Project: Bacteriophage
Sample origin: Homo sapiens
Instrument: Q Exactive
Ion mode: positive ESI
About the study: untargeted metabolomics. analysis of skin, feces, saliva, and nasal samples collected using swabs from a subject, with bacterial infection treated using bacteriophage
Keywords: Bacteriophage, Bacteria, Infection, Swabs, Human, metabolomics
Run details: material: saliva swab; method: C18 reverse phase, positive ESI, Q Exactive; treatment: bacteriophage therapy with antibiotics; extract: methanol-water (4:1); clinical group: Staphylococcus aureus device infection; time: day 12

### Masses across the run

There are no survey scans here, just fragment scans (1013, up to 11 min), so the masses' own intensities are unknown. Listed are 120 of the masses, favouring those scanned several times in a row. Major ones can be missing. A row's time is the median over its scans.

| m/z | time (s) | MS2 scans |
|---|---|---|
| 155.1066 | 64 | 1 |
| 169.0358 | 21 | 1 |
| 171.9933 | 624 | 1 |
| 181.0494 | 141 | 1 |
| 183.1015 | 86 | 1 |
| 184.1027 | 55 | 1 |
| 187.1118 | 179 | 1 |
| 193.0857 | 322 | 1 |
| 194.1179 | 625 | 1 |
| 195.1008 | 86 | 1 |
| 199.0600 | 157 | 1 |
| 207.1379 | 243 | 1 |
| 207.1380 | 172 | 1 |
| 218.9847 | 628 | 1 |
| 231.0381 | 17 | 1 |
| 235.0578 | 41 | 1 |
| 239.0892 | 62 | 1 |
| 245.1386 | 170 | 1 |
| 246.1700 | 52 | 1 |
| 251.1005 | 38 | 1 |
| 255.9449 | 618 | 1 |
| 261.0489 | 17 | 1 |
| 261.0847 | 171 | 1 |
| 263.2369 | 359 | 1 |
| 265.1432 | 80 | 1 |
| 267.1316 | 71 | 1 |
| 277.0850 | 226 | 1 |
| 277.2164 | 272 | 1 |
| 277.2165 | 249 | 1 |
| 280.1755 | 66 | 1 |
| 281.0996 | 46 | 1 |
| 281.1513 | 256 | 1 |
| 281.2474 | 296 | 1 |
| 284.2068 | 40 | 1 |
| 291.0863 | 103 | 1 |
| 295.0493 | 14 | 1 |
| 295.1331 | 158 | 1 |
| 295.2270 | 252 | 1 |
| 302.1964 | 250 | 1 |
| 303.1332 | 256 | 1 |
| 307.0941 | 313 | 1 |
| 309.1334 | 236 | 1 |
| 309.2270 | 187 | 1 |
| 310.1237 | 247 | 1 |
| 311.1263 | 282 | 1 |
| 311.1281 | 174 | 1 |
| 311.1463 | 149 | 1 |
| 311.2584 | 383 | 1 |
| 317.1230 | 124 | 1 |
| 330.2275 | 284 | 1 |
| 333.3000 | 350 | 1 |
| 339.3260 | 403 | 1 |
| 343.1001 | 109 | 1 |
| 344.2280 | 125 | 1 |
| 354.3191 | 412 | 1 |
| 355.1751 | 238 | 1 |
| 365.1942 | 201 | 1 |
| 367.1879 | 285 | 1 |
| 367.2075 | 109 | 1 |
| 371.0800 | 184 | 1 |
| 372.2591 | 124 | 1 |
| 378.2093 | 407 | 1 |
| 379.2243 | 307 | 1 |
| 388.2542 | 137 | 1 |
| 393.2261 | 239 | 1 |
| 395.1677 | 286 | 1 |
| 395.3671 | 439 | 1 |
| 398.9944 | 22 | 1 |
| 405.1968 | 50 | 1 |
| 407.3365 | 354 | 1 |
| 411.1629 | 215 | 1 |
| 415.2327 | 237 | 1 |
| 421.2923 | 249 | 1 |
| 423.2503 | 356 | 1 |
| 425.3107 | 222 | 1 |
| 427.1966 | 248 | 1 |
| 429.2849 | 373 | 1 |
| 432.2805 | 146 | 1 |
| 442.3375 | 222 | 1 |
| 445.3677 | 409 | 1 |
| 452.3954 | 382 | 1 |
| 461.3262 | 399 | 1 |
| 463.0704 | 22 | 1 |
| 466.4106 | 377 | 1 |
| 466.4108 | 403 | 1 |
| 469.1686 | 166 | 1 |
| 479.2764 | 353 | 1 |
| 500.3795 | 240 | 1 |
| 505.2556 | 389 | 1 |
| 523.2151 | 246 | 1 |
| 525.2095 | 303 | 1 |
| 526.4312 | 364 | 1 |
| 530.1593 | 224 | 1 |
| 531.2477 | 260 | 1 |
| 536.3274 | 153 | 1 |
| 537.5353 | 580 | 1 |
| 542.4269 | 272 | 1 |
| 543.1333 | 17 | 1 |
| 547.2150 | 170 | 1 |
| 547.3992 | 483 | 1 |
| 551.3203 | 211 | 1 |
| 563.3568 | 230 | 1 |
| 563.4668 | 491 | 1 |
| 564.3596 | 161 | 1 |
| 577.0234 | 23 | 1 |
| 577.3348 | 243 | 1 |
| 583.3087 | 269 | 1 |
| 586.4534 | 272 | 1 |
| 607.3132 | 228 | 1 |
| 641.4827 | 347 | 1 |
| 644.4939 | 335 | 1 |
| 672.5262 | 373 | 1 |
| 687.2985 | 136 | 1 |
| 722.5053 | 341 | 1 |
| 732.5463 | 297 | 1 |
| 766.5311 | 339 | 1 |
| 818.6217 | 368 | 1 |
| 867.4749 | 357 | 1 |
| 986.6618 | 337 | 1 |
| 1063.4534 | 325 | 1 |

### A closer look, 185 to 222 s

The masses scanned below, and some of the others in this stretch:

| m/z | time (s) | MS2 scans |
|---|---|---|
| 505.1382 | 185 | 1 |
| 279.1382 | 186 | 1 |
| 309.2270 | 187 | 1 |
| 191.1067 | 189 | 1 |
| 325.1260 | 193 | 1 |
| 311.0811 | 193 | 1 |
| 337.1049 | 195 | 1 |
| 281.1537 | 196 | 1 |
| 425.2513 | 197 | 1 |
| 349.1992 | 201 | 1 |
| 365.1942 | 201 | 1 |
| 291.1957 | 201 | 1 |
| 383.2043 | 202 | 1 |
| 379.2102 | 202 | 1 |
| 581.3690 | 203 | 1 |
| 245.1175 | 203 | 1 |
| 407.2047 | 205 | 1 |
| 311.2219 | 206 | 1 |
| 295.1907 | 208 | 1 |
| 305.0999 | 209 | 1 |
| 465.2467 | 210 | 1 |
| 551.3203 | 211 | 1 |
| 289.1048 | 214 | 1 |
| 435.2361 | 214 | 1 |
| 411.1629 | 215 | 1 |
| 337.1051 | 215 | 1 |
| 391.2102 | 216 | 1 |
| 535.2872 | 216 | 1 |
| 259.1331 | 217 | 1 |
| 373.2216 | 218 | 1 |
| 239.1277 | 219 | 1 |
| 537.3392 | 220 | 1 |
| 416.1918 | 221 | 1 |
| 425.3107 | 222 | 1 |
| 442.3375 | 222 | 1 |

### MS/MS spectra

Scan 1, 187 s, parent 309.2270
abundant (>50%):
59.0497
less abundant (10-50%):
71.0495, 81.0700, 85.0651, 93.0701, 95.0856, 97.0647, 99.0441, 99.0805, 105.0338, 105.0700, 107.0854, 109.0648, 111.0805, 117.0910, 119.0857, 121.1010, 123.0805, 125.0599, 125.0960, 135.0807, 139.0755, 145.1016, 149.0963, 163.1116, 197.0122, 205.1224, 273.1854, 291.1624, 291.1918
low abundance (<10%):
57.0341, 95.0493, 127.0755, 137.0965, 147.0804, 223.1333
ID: Ion C15H33O6+, likely [M+H]+ of C15H32O6; structure open. (p = 0.93). Likely class: Organooxygen compounds. A better scan would help confirm this.
Peak assignments:
- m/z 57.0341 C3H5O+
- m/z 59.0497 C3H7O+
- m/z 71.0495 C4H7O+
- m/z 81.0700 C6H9+
- m/z 85.0651 C5H9O+
- m/z 93.0701 C7H9+
- m/z 95.0493 C6H7O+
- m/z 95.0856 C7H11+
- m/z 97.0647 C6H9O+
- m/z 99.0441 C5H7O2+
- m/z 99.0805 C6H11O+
- m/z 105.0338 C7H5O+
- m/z 105.0700 C8H9+
- m/z 107.0854 C8H11+
- m/z 109.0648 C7H9O+
- m/z 111.0805 C7H11O+
- m/z 117.0910 C6H13O2+
- m/z 119.0857 C9H11+
- m/z 121.1010 C9H13+
- m/z 123.0805 C8H11O+
- m/z 125.0599 C7H9O2+
- m/z 125.0960 C8H13O+
- m/z 127.0755 C7H11O2+
- m/z 135.0807 C9H11O+
- m/z 137.0965 C9H13O+
- m/z 139.0755 C8H11O2+
- m/z 145.1016 C11H13+
- m/z 147.0804 C10H11O+
- m/z 149.0963 C10H13O+
- m/z 163.1116 C11H15O+
Structure candidates for C15H32O6 [M+H]+, most likely first:
- PPG (5), CC(O)COC(C)COC(C)COC(C)COC(C)CO, p=0.10
- something else, p=0.90

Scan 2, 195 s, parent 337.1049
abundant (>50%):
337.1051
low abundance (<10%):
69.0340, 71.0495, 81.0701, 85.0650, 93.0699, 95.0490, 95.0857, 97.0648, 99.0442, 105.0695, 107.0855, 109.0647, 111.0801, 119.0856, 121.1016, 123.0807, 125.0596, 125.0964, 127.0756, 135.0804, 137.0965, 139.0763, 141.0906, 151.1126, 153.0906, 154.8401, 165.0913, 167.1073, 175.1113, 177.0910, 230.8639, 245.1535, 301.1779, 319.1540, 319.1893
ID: Tentative composition C18H18NaO5+. The call may need more than this one scan. (p = 0.68).
Peak assignments:
- m/z 69.0340 C4H5O+
- m/z 71.0495 C4H7O+
- m/z 81.0701 C6H9+
- m/z 85.0650 C5H9O+
- m/z 93.0699 C7H9+
- m/z 95.0490 C6H7O+
- m/z 95.0857 C7H11+
- m/z 97.0648 C6H9O+
- m/z 99.0442 C5H7O2+
- m/z 105.0695 C8H9+
- m/z 107.0855 C8H11+
- m/z 109.0647 C7H9O+
- m/z 111.0801 C7H11O+
- m/z 119.0856 C9H11+
- m/z 121.1016 C9H13+
- m/z 123.0807 C8H11O+
- m/z 125.0596 C7H9O2+
- m/z 125.0964 C8H13O+
- m/z 127.0756 C7H11O2+
- m/z 135.0804 C9H11O+
- m/z 137.0965 C9H13O+
- m/z 139.0763 C8H11O2+
- m/z 141.0906 C8H13O2+
- m/z 151.1126 C10H15O+
- m/z 153.0906 C9H13O2+
- m/z 165.0913 C10H13O2+
- m/z 167.1073 C10H15O2+
- m/z 175.1113 C12H15O+
- m/z 177.0910 C11H13O2+
- m/z 337.1051 C18H18NaO5+ (precursor)

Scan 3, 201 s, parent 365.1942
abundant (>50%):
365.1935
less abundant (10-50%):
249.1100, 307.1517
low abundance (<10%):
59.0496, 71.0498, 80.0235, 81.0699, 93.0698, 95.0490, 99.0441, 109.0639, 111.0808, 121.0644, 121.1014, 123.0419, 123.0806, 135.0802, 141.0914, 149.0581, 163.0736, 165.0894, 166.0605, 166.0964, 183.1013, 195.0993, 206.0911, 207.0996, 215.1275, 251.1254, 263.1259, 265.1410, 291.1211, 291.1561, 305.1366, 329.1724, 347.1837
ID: Tentative composition C18H30NaO6+. A better scan would help confirm this. (p = 0.69).
Peak assignments:
- m/z 59.0496 C3H7O+
- m/z 71.0498 C4H7O+
- m/z 81.0699 C6H9+
- m/z 93.0698 C7H9+
- m/z 99.0441 C5H7O2+
- m/z 111.0808 C7H11O+
- m/z 121.0644 C8H9O+
- m/z 121.1014 C9H13+
- m/z 123.0419 C5H8NaO2+
- m/z 123.0806 C8H11O+
- m/z 135.0802 C9H11O+
- m/z 141.0914 C8H13O2+
- m/z 149.0581 C7H10NaO2+
- m/z 163.0736 C8H12NaO2+
- m/z 165.0894 C8H14NaO2+
- m/z 183.1013 C10H15O3+
- m/z 195.0993 C9H16NaO3+
- m/z 207.0996 C10H16NaO3+
- m/z 215.1275 C11H19O4+
- m/z 249.1100 C12H18NaO4+
- m/z 251.1254 C12H20NaO4+
- m/z 263.1259 C13H20NaO4+
- m/z 265.1410 C13H22NaO4+
- m/z 291.1211 C14H20NaO5+ loss of C4H10O
- m/z 291.1561 C15H24NaO4+ loss of C3H6O2
- m/z 305.1366 C15H22NaO5+ loss of C3H8O
- m/z 307.1517 C15H24NaO5+ loss of C3H6O
- m/z 347.1837 C18H28NaO5+ loss of H2O
- m/z 365.1935 C18H30NaO6+ (precursor)

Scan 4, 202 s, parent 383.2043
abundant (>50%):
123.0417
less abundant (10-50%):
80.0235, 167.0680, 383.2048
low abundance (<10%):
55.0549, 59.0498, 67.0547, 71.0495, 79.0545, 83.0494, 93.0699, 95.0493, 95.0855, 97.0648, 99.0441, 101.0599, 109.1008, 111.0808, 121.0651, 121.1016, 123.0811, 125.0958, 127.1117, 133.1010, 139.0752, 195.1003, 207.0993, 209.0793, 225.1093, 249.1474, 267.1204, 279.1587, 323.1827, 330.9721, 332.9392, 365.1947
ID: Tentative composition C18H32NaO7+. A better scan would help confirm this. (p = 0.67).
Peak assignments:
- m/z 59.0498 C3H7O+
- m/z 97.0648 C6H9O+
- m/z 101.0599 C5H9O2+
- m/z 123.0417 C5H8NaO2+
- m/z 167.0680 C7H12NaO3+
- m/z 225.1093 C10H18NaO4+
- m/z 365.1947 C18H30NaO6+ loss of H2O
- m/z 383.2048 C18H32NaO7+ (precursor)
Structure candidates for C18H32O7 [M+Na]+, most likely first:
- Tributyl citrate, CCCCOC(=O)CC(O)(CC(=O)OCCCC)C(=O)OCCCC, p=0.21
- something else, p=0.79

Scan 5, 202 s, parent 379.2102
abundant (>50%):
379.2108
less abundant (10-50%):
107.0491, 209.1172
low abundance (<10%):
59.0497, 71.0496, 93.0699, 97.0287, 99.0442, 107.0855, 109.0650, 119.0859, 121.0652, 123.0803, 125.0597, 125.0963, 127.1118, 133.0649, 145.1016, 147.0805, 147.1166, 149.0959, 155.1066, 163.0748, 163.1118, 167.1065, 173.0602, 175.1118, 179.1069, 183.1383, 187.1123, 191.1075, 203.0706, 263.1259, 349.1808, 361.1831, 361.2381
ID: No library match. No formula scored well. Fragments with one fitting formula: 163.1118 C11H15O+, 155.1066 C9H15O2+, 149.0959 C10H13O+, 147.1166 C11H15+, 145.1016 C11H13+, 127.1118 C8H15O+, 125.0963 C8H13O+, 125.0597 C7H9O2+, 123.0803 C8H11O+, 121.0652 C8H9O+, 119.0859 C9H11+, 109.0650 C7H9O+, 107.0855 C8H11+, 107.0491 C7H7O+, 99.0442 C5H7O2+, 97.0287 C5H5O2+, 93.0699 C7H9+, 71.0496 C4H7O+, 59.0497 C3H7O+.

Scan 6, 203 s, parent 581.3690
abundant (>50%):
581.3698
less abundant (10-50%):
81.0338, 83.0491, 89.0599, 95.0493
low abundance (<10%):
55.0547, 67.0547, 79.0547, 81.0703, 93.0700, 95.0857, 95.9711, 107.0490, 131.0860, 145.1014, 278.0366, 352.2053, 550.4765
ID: Tentative composition C32H53O9+. A better scan would help confirm this. (p = 0.74).
Peak assignments:
- m/z 55.0547 C4H7+
- m/z 67.0547 C5H7+
- m/z 79.0547 C6H7+
- m/z 81.0338 C5H5O+
- m/z 81.0703 C6H9+
- m/z 83.0491 C5H7O+
- m/z 93.0700 C7H9+
- m/z 95.0493 C6H7O+
- m/z 95.0857 C7H11+
- m/z 107.0490 C7H7O+
- m/z 131.0860 C10H11+
- m/z 145.1014 C11H13+
- m/z 581.3698 C32H53O9+ (precursor)

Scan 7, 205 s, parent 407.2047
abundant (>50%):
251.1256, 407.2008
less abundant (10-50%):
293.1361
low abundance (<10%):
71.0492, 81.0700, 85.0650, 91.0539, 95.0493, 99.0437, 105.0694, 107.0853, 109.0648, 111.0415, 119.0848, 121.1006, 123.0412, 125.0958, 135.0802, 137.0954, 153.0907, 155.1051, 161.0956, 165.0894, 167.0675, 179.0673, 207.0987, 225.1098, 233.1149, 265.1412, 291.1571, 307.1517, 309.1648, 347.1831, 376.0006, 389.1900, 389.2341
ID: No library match. Ranked ion formulas (unconfirmed): C20H32NaO7+, score 0.11.

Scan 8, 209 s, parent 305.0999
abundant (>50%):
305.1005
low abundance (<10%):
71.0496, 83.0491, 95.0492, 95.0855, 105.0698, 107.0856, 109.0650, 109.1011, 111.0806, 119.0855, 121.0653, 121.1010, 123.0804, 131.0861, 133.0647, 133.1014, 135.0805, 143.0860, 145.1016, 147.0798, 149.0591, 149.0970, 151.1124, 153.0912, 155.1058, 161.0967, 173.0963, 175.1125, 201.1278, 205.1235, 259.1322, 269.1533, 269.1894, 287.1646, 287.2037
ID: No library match. Ranked ion formulas (unconfirmed): C11H22KO7+, score 0.11. Fragments with one fitting formula: 153.0912 C9H13O2+, 145.1016 C11H13+, 143.0860 C11H11+, 135.0805 C9H11O+, 133.1014 C10H13+, 131.0861 C10H11+, 123.0804 C8H11O+, 121.1010 C9H13+, 121.0653 C8H9O+, 119.0855 C9H11+, 111.0806 C7H11O+, 109.1011 C8H13+, 109.0650 C7H9O+, 107.0856 C8H11+, 105.0698 C8H9+, 95.0855 C7H11+, 95.0492 C6H7O+, 83.0491 C5H7O+, 71.0496 C4H7O+.

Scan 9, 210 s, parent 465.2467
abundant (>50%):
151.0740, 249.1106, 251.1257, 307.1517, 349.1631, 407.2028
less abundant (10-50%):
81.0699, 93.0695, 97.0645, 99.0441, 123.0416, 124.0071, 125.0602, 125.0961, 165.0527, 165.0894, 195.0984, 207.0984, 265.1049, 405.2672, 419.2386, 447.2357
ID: Tentative composition C23H38NaO8+. (p = 0.70).
Peak assignments:
- m/z 81.0699 C6H9+
- m/z 93.0695 C7H9+
- m/z 97.0645 C6H9O+
- m/z 99.0441 C5H7O2+
- m/z 123.0416 C5H8NaO2+
- m/z 125.0602 C7H9O2+
- m/z 125.0961 C8H13O+
- m/z 151.0740 C7H12NaO2+
- m/z 165.0527 C7H10NaO3+
- m/z 165.0894 C8H14NaO2+
- m/z 195.0984 C9H16NaO3+
- m/z 207.0984 C10H16NaO3+
- m/z 249.1106 C12H18NaO4+
- m/z 251.1257 C12H20NaO4+
- m/z 265.1049 C12H18NaO5+
- m/z 307.1517 C15H24NaO5+
- m/z 349.1631 C17H26NaO6+
- m/z 447.2357 C23H36NaO7+ loss of H2O

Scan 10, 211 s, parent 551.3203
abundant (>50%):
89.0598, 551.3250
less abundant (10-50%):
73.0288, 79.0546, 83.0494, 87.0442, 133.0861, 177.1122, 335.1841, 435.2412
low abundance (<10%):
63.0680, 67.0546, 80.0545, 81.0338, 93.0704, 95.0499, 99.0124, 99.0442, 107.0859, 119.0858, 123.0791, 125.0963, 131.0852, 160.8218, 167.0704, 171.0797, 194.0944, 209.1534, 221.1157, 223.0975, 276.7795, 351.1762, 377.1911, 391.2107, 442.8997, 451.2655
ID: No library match. No formula scored well. Fragments with one fitting formula: 133.0861 C6H13O3+, 131.0852 C10H11+, 125.0963 C8H13O+, 119.0858 C9H11+, 107.0859 C8H11+, 99.0442 C5H7O2+, 93.0704 C7H9+, 89.0598 C4H9O2+, 87.0442 C4H7O2+, 83.0494 C5H7O+, 81.0338 C5H5O+, 79.0546 C6H7+, 73.0288 C3H5O2+, 67.0546 C5H7+. Possible markers: 133.0861 (polyethylene glycol unit), 89.0598 (polyethylene glycol unit).

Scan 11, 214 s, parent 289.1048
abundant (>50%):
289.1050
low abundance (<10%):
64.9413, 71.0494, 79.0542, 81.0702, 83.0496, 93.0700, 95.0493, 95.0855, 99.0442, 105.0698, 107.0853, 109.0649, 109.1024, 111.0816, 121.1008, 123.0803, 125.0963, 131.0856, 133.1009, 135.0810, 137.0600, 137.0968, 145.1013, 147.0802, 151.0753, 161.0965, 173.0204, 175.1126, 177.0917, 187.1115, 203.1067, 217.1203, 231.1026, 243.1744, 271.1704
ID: Tentative composition C14H18NaO5+. (p = 0.79).
Peak assignments:
- m/z 71.0494 C4H7O+
- m/z 79.0542 C6H7+
- m/z 81.0702 C6H9+
- m/z 83.0496 C5H7O+
- m/z 93.0700 C7H9+
- m/z 95.0493 C6H7O+
- m/z 95.0855 C7H11+
- m/z 99.0442 C5H7O2+
- m/z 105.0698 C8H9+
- m/z 107.0853 C8H11+
- m/z 109.0649 C7H9O+
- m/z 121.1008 C9H13+
- m/z 123.0803 C8H11O+
- m/z 125.0963 C8H13O+
- m/z 131.0856 C10H11+
- m/z 133.1009 C10H13+
- m/z 135.0810 C9H11O+
- m/z 137.0600 C8H9O2+
- m/z 137.0968 C9H13O+
- m/z 145.1013 C11H13+
- m/z 147.0802 C10H11O+
- m/z 151.0753 C9H11O2+
- m/z 161.0965 C11H13O+
- m/z 173.0204 C8H6NaO3+
- m/z 175.1126 C12H15O+
- m/z 177.0917 C11H13O2+
- m/z 187.1115 C13H15O+
- m/z 203.1067 C13H15O2+ loss of CH3NaO3
- m/z 217.1203 C12H18NaO2+ loss of C2O3
- m/z 231.1026 C14H15O3+
- m/z 289.1050 C14H18NaO5+ (precursor)

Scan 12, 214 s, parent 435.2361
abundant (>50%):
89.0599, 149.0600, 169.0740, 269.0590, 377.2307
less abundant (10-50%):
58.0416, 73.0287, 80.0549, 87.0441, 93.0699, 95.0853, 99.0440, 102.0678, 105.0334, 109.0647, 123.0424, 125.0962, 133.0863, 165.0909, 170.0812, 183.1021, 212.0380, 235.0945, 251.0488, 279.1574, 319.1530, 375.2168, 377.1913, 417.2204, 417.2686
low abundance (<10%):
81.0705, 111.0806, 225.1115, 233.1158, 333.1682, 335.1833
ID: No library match. No formula scored well. Fragments with one fitting formula: 170.0812 C8H12NO3+, 133.0863 C6H13O3+, 125.0962 C8H13O+, 111.0806 C7H11O+, 109.0647 C7H9O+, 99.0440 C5H7O2+, 95.0853 C7H11+, 93.0699 C7H9+, 89.0599 C4H9O2+, 87.0441 C4H7O2+, 81.0705 C6H9+, 73.0287 C3H5O2+. Possible markers: 133.0863 (polyethylene glycol unit), 89.0599 (polyethylene glycol unit).

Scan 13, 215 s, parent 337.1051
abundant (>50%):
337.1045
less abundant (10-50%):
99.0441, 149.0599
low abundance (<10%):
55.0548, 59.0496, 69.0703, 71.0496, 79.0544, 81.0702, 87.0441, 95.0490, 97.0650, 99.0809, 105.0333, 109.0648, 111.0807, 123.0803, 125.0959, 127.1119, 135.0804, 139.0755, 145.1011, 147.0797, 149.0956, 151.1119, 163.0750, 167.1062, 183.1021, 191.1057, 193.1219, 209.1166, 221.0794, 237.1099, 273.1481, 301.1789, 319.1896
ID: Tentative composition C15H22KO6+. A better scan would help confirm this. (p = 0.69).
Peak assignments:
- m/z 55.0548 C4H7+
- m/z 59.0496 C3H7O+
- m/z 69.0703 C5H9+
- m/z 71.0496 C4H7O+
- m/z 79.0544 C6H7+
- m/z 81.0702 C6H9+
- m/z 87.0441 C4H7O2+
- m/z 95.0490 C6H7O+
- m/z 97.0650 C6H9O+
- m/z 99.0441 C5H7O2+
- m/z 99.0809 C6H11O+
- m/z 105.0333 C7H5O+
- m/z 109.0648 C7H9O+
- m/z 111.0807 C7H11O+
- m/z 123.0803 C8H11O+
- m/z 125.0959 C8H13O+
- m/z 127.1119 C8H15O+
- m/z 135.0804 C9H11O+
- m/z 139.0755 C8H11O2+
- m/z 145.1011 C11H13+
- m/z 147.0797 C10H11O+
- m/z 149.0599 C9H9O2+
- m/z 149.0956 C10H13O+
- m/z 151.1119 C10H15O+
- m/z 163.0750 C10H11O2+
- m/z 167.1062 C10H15O2+
- m/z 183.1021 C10H15O3+
- m/z 193.1219 C12H17O2+
- m/z 209.1166 C12H17O3+
- m/z 337.1045 C15H22KO6+ (precursor)

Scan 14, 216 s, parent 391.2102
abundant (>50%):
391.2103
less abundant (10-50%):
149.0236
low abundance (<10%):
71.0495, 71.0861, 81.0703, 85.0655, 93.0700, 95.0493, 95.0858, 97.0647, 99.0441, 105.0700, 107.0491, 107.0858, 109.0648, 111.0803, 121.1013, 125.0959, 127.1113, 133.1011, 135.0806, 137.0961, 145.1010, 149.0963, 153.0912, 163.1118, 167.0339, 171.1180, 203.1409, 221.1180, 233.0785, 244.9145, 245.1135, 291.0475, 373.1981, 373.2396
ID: Tentative composition C20H32NaO6+. (p = 0.66).
Peak assignments:
- m/z 71.0495 C4H7O+
- m/z 71.0861 C5H11+
- m/z 81.0703 C6H9+
- m/z 85.0655 C5H9O+
- m/z 93.0700 C7H9+
- m/z 95.0493 C6H7O+
- m/z 95.0858 C7H11+
- m/z 97.0647 C6H9O+
- m/z 99.0441 C5H7O2+
- m/z 105.0700 C8H9+
- m/z 107.0491 C7H7O+
- m/z 107.0858 C8H11+
- m/z 109.0648 C7H9O+
- m/z 111.0803 C7H11O+
- m/z 121.1013 C9H13+
- m/z 125.0959 C8H13O+
- m/z 127.1113 C8H15O+
- m/z 133.1011 C10H13+
- m/z 135.0806 C9H11O+
- m/z 137.0961 C9H13O+
- m/z 145.1010 C11H13+
- m/z 149.0236 C8H5O3+
- m/z 149.0963 C10H13O+
- m/z 153.0912 C9H13O2+
- m/z 163.1118 C11H15O+
- m/z 167.0339 C8H7O4+
- m/z 203.1409 C12H20NaO+
- m/z 221.1180 C13H17O3+
- m/z 233.0785 C11H14NaO4+
- m/z 373.1981 C20H30NaO5+ loss of H2O
- m/z 391.2103 C20H32NaO6+ (precursor)

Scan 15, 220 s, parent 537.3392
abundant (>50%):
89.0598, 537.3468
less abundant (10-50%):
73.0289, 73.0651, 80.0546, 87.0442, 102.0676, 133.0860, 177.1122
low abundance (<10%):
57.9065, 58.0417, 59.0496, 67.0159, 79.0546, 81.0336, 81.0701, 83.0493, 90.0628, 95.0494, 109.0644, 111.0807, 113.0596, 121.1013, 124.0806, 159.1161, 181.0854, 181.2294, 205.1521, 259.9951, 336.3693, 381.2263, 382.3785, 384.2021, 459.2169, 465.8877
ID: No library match. Ranked ion formulas (unconfirmed): C28H50NaO8+, score 0.12. Fragments with one fitting formula: 133.0860 C6H13O3+, 121.1013 C9H13+, 113.0596 C6H9O2+, 111.0807 C7H11O+, 109.0644 C7H9O+, 95.0494 C6H7O+, 89.0598 C4H9O2+, 87.0442 C4H7O2+, 83.0493 C5H7O+, 81.0701 C6H9+, 81.0336 C5H5O+, 79.0546 C6H7+, 73.0651 C4H9O+, 73.0289 C3H5O2+, 59.0496 C3H7O+. Possible markers: 133.0860 (polyethylene glycol unit), 89.0598 (polyethylene glycol unit).

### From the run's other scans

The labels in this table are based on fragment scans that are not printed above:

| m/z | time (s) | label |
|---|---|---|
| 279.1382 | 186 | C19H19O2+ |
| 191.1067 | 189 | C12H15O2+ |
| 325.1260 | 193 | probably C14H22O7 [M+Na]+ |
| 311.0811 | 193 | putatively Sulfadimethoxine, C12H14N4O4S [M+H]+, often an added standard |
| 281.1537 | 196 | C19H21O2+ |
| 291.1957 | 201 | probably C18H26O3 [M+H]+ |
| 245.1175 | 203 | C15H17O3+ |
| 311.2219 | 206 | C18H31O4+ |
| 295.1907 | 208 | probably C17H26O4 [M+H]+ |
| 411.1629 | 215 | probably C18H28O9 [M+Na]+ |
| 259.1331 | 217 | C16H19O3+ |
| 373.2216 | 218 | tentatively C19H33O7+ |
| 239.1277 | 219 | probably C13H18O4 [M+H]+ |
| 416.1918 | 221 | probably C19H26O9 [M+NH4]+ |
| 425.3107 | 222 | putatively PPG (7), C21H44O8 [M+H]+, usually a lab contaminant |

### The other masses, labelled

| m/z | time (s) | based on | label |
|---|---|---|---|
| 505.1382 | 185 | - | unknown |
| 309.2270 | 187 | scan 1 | probably C15H32O6 [M+H]+ |
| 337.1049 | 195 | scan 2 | tentatively C18H18NaO5+ |
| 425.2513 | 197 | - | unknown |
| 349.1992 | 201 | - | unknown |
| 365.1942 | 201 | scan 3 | tentatively C18H30NaO6+ |
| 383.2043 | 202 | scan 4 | tentatively C18H32NaO7+ |
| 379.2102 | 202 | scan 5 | unknown |
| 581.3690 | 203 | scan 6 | tentatively C32H53O9+ |
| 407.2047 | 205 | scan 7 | unknown |
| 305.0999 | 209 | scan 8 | unknown |
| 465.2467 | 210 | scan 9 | tentatively C23H38NaO8+ |
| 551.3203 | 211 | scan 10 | unknown |
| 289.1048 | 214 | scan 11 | tentatively C14H18NaO5+ |
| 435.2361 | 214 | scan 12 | unknown |
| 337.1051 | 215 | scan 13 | tentatively C15H22KO6+ |
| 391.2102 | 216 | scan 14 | tentatively C20H32NaO6+ |
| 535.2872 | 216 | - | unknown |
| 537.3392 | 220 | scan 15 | unknown |
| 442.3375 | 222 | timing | probably [M+NH4]+ of the molecule that gives 425.3107 (putatively PPG (7)), usually a lab contaminant |

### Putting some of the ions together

- At 222 s, 2 masses probably come from one molecule, putatively PPG (7) (C21H44O8), usually a lab contaminant: 425.3107 [M+H]+ and 442.3375 [M+NH4]+.